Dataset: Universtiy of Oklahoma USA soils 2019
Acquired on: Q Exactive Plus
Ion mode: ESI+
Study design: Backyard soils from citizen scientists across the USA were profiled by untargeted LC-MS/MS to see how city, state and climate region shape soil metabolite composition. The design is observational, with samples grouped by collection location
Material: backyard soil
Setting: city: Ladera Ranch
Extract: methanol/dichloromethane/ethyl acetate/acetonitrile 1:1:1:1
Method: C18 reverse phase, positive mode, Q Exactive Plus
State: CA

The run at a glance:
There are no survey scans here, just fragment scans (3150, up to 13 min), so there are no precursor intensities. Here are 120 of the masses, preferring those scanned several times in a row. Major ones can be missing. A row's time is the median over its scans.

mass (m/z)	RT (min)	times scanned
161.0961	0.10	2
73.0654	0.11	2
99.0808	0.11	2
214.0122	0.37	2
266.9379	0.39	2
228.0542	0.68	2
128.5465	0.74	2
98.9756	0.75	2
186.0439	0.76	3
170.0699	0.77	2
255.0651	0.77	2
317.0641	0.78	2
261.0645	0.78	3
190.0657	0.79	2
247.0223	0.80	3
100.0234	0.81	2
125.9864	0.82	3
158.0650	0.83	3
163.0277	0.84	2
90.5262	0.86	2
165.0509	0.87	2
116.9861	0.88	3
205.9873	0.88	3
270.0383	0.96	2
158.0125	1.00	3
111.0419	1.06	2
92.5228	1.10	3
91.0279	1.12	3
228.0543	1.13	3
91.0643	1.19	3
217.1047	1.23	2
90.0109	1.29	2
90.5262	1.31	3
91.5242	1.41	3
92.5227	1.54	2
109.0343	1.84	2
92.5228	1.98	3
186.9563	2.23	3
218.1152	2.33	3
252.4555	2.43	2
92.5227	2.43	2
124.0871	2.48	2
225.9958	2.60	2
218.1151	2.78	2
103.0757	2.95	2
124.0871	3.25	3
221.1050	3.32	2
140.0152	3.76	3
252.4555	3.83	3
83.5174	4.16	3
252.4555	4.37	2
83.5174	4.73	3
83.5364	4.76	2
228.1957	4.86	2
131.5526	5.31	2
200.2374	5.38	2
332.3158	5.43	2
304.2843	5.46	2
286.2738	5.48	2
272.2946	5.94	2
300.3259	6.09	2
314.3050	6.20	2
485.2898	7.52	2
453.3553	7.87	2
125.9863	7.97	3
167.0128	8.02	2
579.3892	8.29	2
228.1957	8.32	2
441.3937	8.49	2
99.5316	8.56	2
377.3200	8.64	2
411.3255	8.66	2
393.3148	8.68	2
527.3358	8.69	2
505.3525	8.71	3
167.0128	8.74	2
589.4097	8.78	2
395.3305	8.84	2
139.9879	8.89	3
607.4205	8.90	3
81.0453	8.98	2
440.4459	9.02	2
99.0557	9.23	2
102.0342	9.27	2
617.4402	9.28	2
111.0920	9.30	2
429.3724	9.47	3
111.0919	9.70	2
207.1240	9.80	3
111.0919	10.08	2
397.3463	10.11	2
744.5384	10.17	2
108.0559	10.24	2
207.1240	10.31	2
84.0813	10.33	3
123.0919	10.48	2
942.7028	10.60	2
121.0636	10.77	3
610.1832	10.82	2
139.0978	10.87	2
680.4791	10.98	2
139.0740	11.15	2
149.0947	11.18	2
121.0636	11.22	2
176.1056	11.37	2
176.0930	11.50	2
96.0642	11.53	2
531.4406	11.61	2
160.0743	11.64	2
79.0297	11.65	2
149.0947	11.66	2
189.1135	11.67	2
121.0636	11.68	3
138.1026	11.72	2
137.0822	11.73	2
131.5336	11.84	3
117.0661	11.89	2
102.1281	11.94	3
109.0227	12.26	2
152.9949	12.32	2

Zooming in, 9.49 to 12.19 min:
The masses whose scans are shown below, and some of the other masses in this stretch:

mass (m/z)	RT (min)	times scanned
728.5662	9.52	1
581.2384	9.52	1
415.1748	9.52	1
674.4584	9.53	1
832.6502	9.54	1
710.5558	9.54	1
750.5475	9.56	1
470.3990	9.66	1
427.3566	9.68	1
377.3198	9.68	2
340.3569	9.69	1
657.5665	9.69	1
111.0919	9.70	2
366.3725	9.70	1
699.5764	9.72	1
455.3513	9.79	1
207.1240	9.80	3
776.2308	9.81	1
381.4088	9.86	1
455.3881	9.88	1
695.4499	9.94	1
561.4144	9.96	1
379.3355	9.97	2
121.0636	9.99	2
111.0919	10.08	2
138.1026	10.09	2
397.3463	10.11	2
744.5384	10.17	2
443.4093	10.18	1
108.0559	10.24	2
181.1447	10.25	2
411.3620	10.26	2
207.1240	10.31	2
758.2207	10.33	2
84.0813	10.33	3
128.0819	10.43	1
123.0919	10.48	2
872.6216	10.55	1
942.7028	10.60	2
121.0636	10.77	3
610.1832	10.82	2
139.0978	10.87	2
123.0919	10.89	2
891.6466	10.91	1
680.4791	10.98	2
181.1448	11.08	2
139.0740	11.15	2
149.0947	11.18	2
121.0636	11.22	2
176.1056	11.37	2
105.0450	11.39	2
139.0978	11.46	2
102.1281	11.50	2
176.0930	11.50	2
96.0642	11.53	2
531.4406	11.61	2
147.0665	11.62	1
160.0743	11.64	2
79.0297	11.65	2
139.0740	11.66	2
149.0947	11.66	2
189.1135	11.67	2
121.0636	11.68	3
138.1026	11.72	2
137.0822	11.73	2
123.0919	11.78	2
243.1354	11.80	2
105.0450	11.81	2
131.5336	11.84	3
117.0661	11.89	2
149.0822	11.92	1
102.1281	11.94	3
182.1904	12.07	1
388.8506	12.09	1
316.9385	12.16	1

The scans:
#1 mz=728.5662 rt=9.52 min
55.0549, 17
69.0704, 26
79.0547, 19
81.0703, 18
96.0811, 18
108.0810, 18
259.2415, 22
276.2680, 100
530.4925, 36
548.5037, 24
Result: Likely formula C41H77NO9 ([M+H]+, ion C41H78NO9+). Class: Sphingolipids.
Assigned peaks: 55.0549: C4H7+ | 69.0704: C5H9+ | 79.0547: C6H7+ | 81.0703: C6H9+ | 96.0811: C6H10N+ | 108.0810: C7H10N+ | 259.2415: C19H31+ | 276.2680: C19H34N+ | 530.4925: C35H64NO2+ | 548.5037: C35H66NO3+

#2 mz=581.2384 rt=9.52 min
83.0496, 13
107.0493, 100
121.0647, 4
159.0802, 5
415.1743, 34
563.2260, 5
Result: Ion formula probably C32H37O10+.
Assigned peaks: 83.0496: C5H7O+ | 107.0493: C7H7O+ | 159.0802: C11H11O+ | 415.1743: C23H27O7+ | 563.2260: C32H35O9+ loss of H2O

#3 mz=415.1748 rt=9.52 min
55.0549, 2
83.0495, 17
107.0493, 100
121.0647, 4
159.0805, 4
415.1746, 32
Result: Formula only (level 4): ion C23H27O7+; adduct uncertain.
Assigned peaks: 83.0495: C5H7O+ | 107.0493: C7H7O+ | 415.1746: C23H27O7+ (precursor)

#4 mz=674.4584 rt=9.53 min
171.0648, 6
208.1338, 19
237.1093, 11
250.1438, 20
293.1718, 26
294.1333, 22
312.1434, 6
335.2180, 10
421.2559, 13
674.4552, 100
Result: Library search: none. Ranked ion formulas (unconfirmed): C37H65NNaO8+ 0.19.

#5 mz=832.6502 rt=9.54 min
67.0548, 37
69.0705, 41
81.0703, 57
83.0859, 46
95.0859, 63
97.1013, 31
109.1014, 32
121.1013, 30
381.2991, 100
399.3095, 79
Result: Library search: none. Formula: undetermined. Low-mass fragments fit 121.1013 C9H13+, 109.1014 C8H13+, 97.1013 C7H13+, 95.0859 C7H11+, 83.0859 C6H11+, 81.0703 C6H9+, 69.0705 C5H9+, 67.0548 C5H7+.

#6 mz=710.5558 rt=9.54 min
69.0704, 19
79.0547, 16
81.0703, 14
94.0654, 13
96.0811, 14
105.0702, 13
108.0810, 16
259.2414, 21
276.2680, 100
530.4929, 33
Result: Elutes with scan 1, and together they fit one molecule, C41H77NO9, as [M+H]+ there and [M+H-H2O]+ here. The ion is then C41H76NO8+.
Assigned peaks: 69.0704: C5H9+ | 79.0547: C6H7+ | 81.0703: C6H9+ | 94.0654: C6H8N+ | 96.0811: C6H10N+ | 105.0702: C8H9+ | 108.0810: C7H10N+ | 259.2414: C19H31+ | 276.2680: C19H34N+ | 530.4929: C35H64NO2+

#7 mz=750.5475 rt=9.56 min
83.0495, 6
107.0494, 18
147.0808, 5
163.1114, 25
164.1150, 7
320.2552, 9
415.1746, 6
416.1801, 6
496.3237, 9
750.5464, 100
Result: Elutes with scan 1, and together they fit one molecule, C41H77NO9, as [M+H]+ there and [M+Na]+ here. Likely the lipid HexCer 35:2;O3 (C41H77NO9, [M+Na]+). This ion alone may not settle the call.
Assigned peaks: 83.0495: C5H7O+ | 107.0494: C7H7O+ | 147.0808: C10H11O+ | 163.1114: C11H15O+ | 320.2552: C18H35NNaO2+ | 496.3237: C25H47NNaO7+ | 750.5464: C41H77NNaO9+ (precursor)

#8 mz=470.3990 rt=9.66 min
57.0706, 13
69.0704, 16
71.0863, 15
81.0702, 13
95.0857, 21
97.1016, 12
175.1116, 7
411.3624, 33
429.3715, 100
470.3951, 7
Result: Ion formula probably C31H52NO2+. This ion alone may not settle the call.
Assigned peaks: 57.0706: C4H9+ | 69.0704: C5H9+ | 71.0863: C5H11+ | 81.0702: C6H9+ | 95.0857: C7H11+ | 97.1016: C7H13+ | 175.1116: C12H15O+ | 411.3624: C29H47O+ loss of C2H5NO | 429.3715: C29H49O2+ loss of C2H3N | 470.3951: C31H52NO2+ (precursor)

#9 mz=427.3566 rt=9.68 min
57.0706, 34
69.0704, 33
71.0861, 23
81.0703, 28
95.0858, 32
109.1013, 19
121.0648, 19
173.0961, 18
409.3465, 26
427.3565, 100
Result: Ion formula C29H47O2+; adduct and structure open.
Assigned peaks: 57.0706: C4H9+ | 69.0704: C5H9+ | 71.0861: C5H11+ | 81.0703: C6H9+ | 95.0858: C7H11+ | 109.1013: C8H13+ | 121.0648: C8H9O+ | 173.0961: C12H13O+ | 409.3465: C29H45O+ loss of H2O | 427.3565: C29H47O2+ (precursor)

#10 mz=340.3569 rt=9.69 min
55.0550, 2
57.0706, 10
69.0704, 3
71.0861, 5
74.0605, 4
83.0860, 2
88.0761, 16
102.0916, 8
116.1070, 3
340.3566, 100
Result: [M+H]+ of C22H45NO; a weak lead is Docosanamide, CCCCCCCCCCCCCCCCCCCCCC(N)=O or something close to it. Class: Fatty Acyls.
Assigned peaks: 55.0550: C4H7+ | 57.0706: C4H9+ | 69.0704: C5H9+ | 71.0861: C5H11+ | 74.0605: C3H8NO+ | 83.0860: C6H11+ | 88.0761: C4H10NO+ | 102.0916: C5H12NO+ | 116.1070: C6H14NO+ | 340.3566: C22H46NO+ (precursor)

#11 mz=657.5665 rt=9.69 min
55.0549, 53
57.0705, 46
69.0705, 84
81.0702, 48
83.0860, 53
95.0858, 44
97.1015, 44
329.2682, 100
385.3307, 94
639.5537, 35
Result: Ion formula probably C39H77O7+.
Assigned peaks: 55.0549: C4H7+ | 57.0705: C4H9+ | 69.0705: C5H9+ | 81.0702: C6H9+ | 83.0860: C6H11+ | 95.0858: C7H11+ | 97.1015: C7H13+ | 329.2682: C19H37O4+ | 385.3307: C23H45O4+ | 639.5537: C39H75O6+ loss of H2O

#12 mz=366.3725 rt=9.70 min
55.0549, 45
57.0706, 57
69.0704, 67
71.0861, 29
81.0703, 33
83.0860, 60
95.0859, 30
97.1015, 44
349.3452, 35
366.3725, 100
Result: Ion formula C24H48NO+; adduct and structure open.
Assigned peaks: 55.0549: C4H7+ | 57.0706: C4H9+ | 69.0704: C5H9+ | 71.0861: C5H11+ | 81.0703: C6H9+ | 83.0860: C6H11+ | 95.0859: C7H11+ | 97.1015: C7H13+ | 349.3452: C24H45O+ loss of NH3 | 366.3725: C24H48NO+ (precursor)

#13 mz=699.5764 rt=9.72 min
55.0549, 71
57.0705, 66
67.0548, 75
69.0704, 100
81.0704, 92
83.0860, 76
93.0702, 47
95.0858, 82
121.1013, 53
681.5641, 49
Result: Formula C41H78O8 ([M+H]+), rings plus double bonds: 3. No structure assigned.
Assigned peaks: 55.0549: C4H7+ | 57.0705: C4H9+ | 67.0548: C5H7+ | 69.0704: C5H9+ | 81.0704: C6H9+ | 83.0860: C6H11+ | 93.0702: C7H9+ | 95.0858: C7H11+ | 121.1013: C9H13+ | 681.5641: C41H77O7+ loss of H2O

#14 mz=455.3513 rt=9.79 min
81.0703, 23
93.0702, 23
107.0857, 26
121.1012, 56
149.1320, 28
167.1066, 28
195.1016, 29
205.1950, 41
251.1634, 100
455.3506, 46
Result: Ion formula C30H47O3+; adduct and structure open.
Chance of each structure for C30H46O3 [M+H]+: CC1=CCCC2(CC(CC(C)C)C3=C(O2)C(C)(C)C(=O)C(C)(C)C3=O)C2CC(C)(C)C2CC1: 20% | C=C1CCCC2(C)OC3=C(C(=O)C(C)(C)C(=O)C3(C)C)C(CC(C)C)C2CC2C1CC2(C)C: 16% | CC(C)CC1C2=C(OC3(C)C=C4C(C(C)C)CCC(C)C4CC13)C(C)(C)C(=O)C(C)(C)C2=O: 12% | C=C1CCC2C(CC(C)C)C3=C(OC2(C)CCC2C1CC2(C)C)C(C)(C)C(=O)C(C)(C)C3=O: 7% | not listed: 45%
Assigned peaks: 81.0703: C6H9+ | 93.0702: C7H9+ | 107.0857: C8H11+ | 121.1012: C9H13+ | 149.1320: C11H17+ | 167.1066: C10H15O2+ | 195.1016: C11H15O3+ | 205.1950: C15H25+ | 251.1634: C15H23O3+ | 455.3506: C30H47O3+ (precursor)

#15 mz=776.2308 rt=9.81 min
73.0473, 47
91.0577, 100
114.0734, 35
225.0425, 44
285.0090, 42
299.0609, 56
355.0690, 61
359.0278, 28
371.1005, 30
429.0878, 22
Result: Likely siloxane background ion.

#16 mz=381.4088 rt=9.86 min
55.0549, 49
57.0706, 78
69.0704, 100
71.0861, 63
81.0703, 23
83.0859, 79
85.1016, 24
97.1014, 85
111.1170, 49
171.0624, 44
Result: Ion formula C26H53O+; adduct and structure open.
Assigned peaks: 55.0549: C4H7+ | 57.0706: C4H9+ | 69.0704: C5H9+ | 71.0861: C5H11+ | 81.0703: C6H9+ | 83.0859: C6H11+ | 85.1016: C6H13+ | 97.1014: C7H13+ | 111.1170: C8H15+

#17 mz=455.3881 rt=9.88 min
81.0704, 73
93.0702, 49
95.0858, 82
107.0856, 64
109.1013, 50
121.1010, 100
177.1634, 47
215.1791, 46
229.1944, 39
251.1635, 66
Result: Ion formula C31H51O2+; adduct and structure open. Class: Prenol lipids.
Assigned peaks: 81.0704: C6H9+ | 93.0702: C7H9+ | 95.0858: C7H11+ | 107.0856: C8H11+ | 109.1013: C8H13+ | 121.1010: C9H13+ | 177.1634: C13H21+ | 215.1791: C16H23+ | 229.1944: C17H25+

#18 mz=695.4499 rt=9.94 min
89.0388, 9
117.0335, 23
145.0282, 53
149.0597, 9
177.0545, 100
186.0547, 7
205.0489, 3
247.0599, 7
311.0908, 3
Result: Ion formula probably C42H63O8+.
Chance of each structure for C42H62O8 [M+H]+: COc1cc(C=CC(=O)OCCCCCCCCCCCCCCCCCCCCCCOC(=O)C=Cc2ccc(O)c(OC)c2)ccc1O: 19% | CCCCCCCCCCCCCCCCCCCCCC(OC(=O)C=Cc1ccc(O)c(OC)c1)OC(=O)C=Cc1ccc(O)c(OC)c1: 5% | not listed: 76%
Assigned peaks: 89.0388: C7H5+ | 117.0335: C8H5O+ | 145.0282: C9H5O2+ | 149.0597: C9H9O2+ | 177.0545: C10H9O3+ | 247.0599: C13H11O5+

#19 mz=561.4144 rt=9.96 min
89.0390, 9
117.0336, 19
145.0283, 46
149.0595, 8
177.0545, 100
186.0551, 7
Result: Ion formula probably C34H57O6+. Class: Cinnamic acids and derivatives.
Assigned peaks: 89.0390: C7H5+ | 117.0336: C8H5O+ | 145.0283: C9H5O2+ | 149.0595: C9H9O2+ | 177.0545: C10H9O3+

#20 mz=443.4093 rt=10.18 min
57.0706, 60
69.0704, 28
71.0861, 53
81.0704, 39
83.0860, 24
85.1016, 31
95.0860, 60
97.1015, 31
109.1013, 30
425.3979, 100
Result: Likely the lipid MG 24:0 (C27H54O4, [M+H]+).
Assigned peaks: 57.0706: C4H9+ | 69.0704: C5H9+ | 71.0861: C5H11+ | 81.0704: C6H9+ | 83.0860: C6H11+ | 85.1016: C6H13+ | 95.0860: C7H11+ | 97.1015: C7H13+ | 109.1013: C8H13+ | 425.3979: C27H53O3+ loss of H2O

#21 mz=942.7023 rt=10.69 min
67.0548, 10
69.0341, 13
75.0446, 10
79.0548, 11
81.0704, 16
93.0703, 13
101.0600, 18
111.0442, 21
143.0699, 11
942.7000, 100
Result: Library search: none. Formula: undetermined. Low-mass fragments fit 111.0442 C6H7O2+, 101.0600 C5H9O2+, 93.0703 C7H9+, 81.0704 C6H9+, 79.0548 C6H7+, 75.0446 C3H7O2+, 69.0341 C4H5O+, 67.0548 C5H7+.

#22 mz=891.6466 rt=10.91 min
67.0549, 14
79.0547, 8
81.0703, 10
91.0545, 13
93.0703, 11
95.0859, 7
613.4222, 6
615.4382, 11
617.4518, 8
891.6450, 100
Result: Ion formula probably C54H87N2O8+.
Assigned peaks: 67.0549: C5H7+ | 79.0547: C6H7+ | 81.0703: C6H9+ | 91.0545: C7H7+ | 93.0703: C7H9+ | 95.0859: C7H11+ | 613.4222: C36H57N2O6+ | 615.4382: C36H59N2O6+ | 617.4518: C36H61N2O6+ | 891.6450: C54H87N2O8+ (precursor)

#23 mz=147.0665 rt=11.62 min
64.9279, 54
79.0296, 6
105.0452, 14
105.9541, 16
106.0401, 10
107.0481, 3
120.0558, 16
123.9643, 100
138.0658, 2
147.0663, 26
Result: Ion formula C7H7N4+; adduct and structure open. May be an in-source fragment. Much of the strong signal is not assigned to this ion.

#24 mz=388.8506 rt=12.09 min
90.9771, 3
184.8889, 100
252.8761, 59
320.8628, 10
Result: Likely inorganic or metal-containing ion.

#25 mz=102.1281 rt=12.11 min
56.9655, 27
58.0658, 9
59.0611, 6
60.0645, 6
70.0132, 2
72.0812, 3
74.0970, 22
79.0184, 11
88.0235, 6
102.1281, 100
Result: Likely formula C6H15N ([M+H]+, ion C6H16N+).

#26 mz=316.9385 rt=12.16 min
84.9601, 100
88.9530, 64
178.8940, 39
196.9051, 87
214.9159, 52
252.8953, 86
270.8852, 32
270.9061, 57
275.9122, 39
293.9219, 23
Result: Likely inorganic or metal-containing ion.

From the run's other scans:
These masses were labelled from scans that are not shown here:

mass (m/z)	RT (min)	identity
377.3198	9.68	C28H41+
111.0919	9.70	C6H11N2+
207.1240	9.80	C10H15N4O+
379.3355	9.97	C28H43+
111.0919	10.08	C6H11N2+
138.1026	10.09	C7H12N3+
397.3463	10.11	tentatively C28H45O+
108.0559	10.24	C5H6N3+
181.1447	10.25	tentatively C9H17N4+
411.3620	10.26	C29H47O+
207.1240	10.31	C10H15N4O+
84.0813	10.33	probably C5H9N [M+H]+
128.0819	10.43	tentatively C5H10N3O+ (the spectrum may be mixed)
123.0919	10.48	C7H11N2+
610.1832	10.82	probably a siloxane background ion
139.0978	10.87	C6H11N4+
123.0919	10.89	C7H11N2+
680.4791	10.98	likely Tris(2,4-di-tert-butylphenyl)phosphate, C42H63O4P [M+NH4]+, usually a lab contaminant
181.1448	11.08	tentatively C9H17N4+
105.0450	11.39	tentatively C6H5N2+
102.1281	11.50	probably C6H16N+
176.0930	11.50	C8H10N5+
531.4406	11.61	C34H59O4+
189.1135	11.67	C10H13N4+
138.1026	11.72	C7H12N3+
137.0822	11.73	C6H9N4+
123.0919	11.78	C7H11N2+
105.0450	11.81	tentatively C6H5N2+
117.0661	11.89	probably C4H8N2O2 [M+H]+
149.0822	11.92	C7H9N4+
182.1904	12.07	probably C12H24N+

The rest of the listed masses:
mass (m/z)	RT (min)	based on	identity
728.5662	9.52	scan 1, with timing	probably [M+H]+ of the molecule that gives 750.5475 (likely HexCer 35:2;O3)
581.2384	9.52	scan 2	tentatively C32H37O10+
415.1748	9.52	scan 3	C23H27O7+
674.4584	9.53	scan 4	unknown
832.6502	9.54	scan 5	unknown
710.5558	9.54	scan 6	C41H76NO8+
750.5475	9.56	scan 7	likely HexCer 35:2;O3, C41H77NO9 [M+Na]+
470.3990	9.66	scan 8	tentatively C31H52NO2+
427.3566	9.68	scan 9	C29H47O2+
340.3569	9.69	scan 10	tentatively Docosanamide or an isomer, C22H45NO [M+H]+, usually a lab contaminant
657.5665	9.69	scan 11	tentatively C39H77O7+
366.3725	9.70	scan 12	C24H48NO+
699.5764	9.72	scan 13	probably C41H78O8 [M+H]+
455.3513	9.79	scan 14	C30H47O3+
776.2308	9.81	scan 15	probably a siloxane background ion
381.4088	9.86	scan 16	C26H53O+
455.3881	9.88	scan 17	C31H51O2+
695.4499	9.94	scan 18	tentatively C42H63O8+
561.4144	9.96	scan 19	tentatively C34H57O6+
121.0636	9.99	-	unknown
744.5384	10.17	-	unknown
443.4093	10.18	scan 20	likely MG 24:0, C27H54O4 [M+H]+
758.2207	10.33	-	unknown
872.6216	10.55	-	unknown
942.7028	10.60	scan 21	unknown
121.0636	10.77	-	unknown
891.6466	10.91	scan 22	tentatively C54H87N2O8+
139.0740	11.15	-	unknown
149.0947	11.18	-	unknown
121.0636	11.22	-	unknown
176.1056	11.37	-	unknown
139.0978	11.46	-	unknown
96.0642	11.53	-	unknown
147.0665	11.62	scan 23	probably C7H7N4+ (the spectrum may be mixed)
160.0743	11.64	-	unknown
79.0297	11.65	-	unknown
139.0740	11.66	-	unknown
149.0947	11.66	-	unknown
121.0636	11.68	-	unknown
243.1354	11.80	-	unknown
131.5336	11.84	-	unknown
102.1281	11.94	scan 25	probably C6H15N [M+H]+
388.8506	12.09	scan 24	probably an inorganic or metal-containing ion
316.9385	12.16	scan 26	probably an inorganic or metal-containing ion

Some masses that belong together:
- At 9.56 min, 2 masses probably come from one molecule, likely HexCer 35:2;O3 (C41H77NO9): 750.5475 [M+Na]+ and 728.5662 [M+H]+.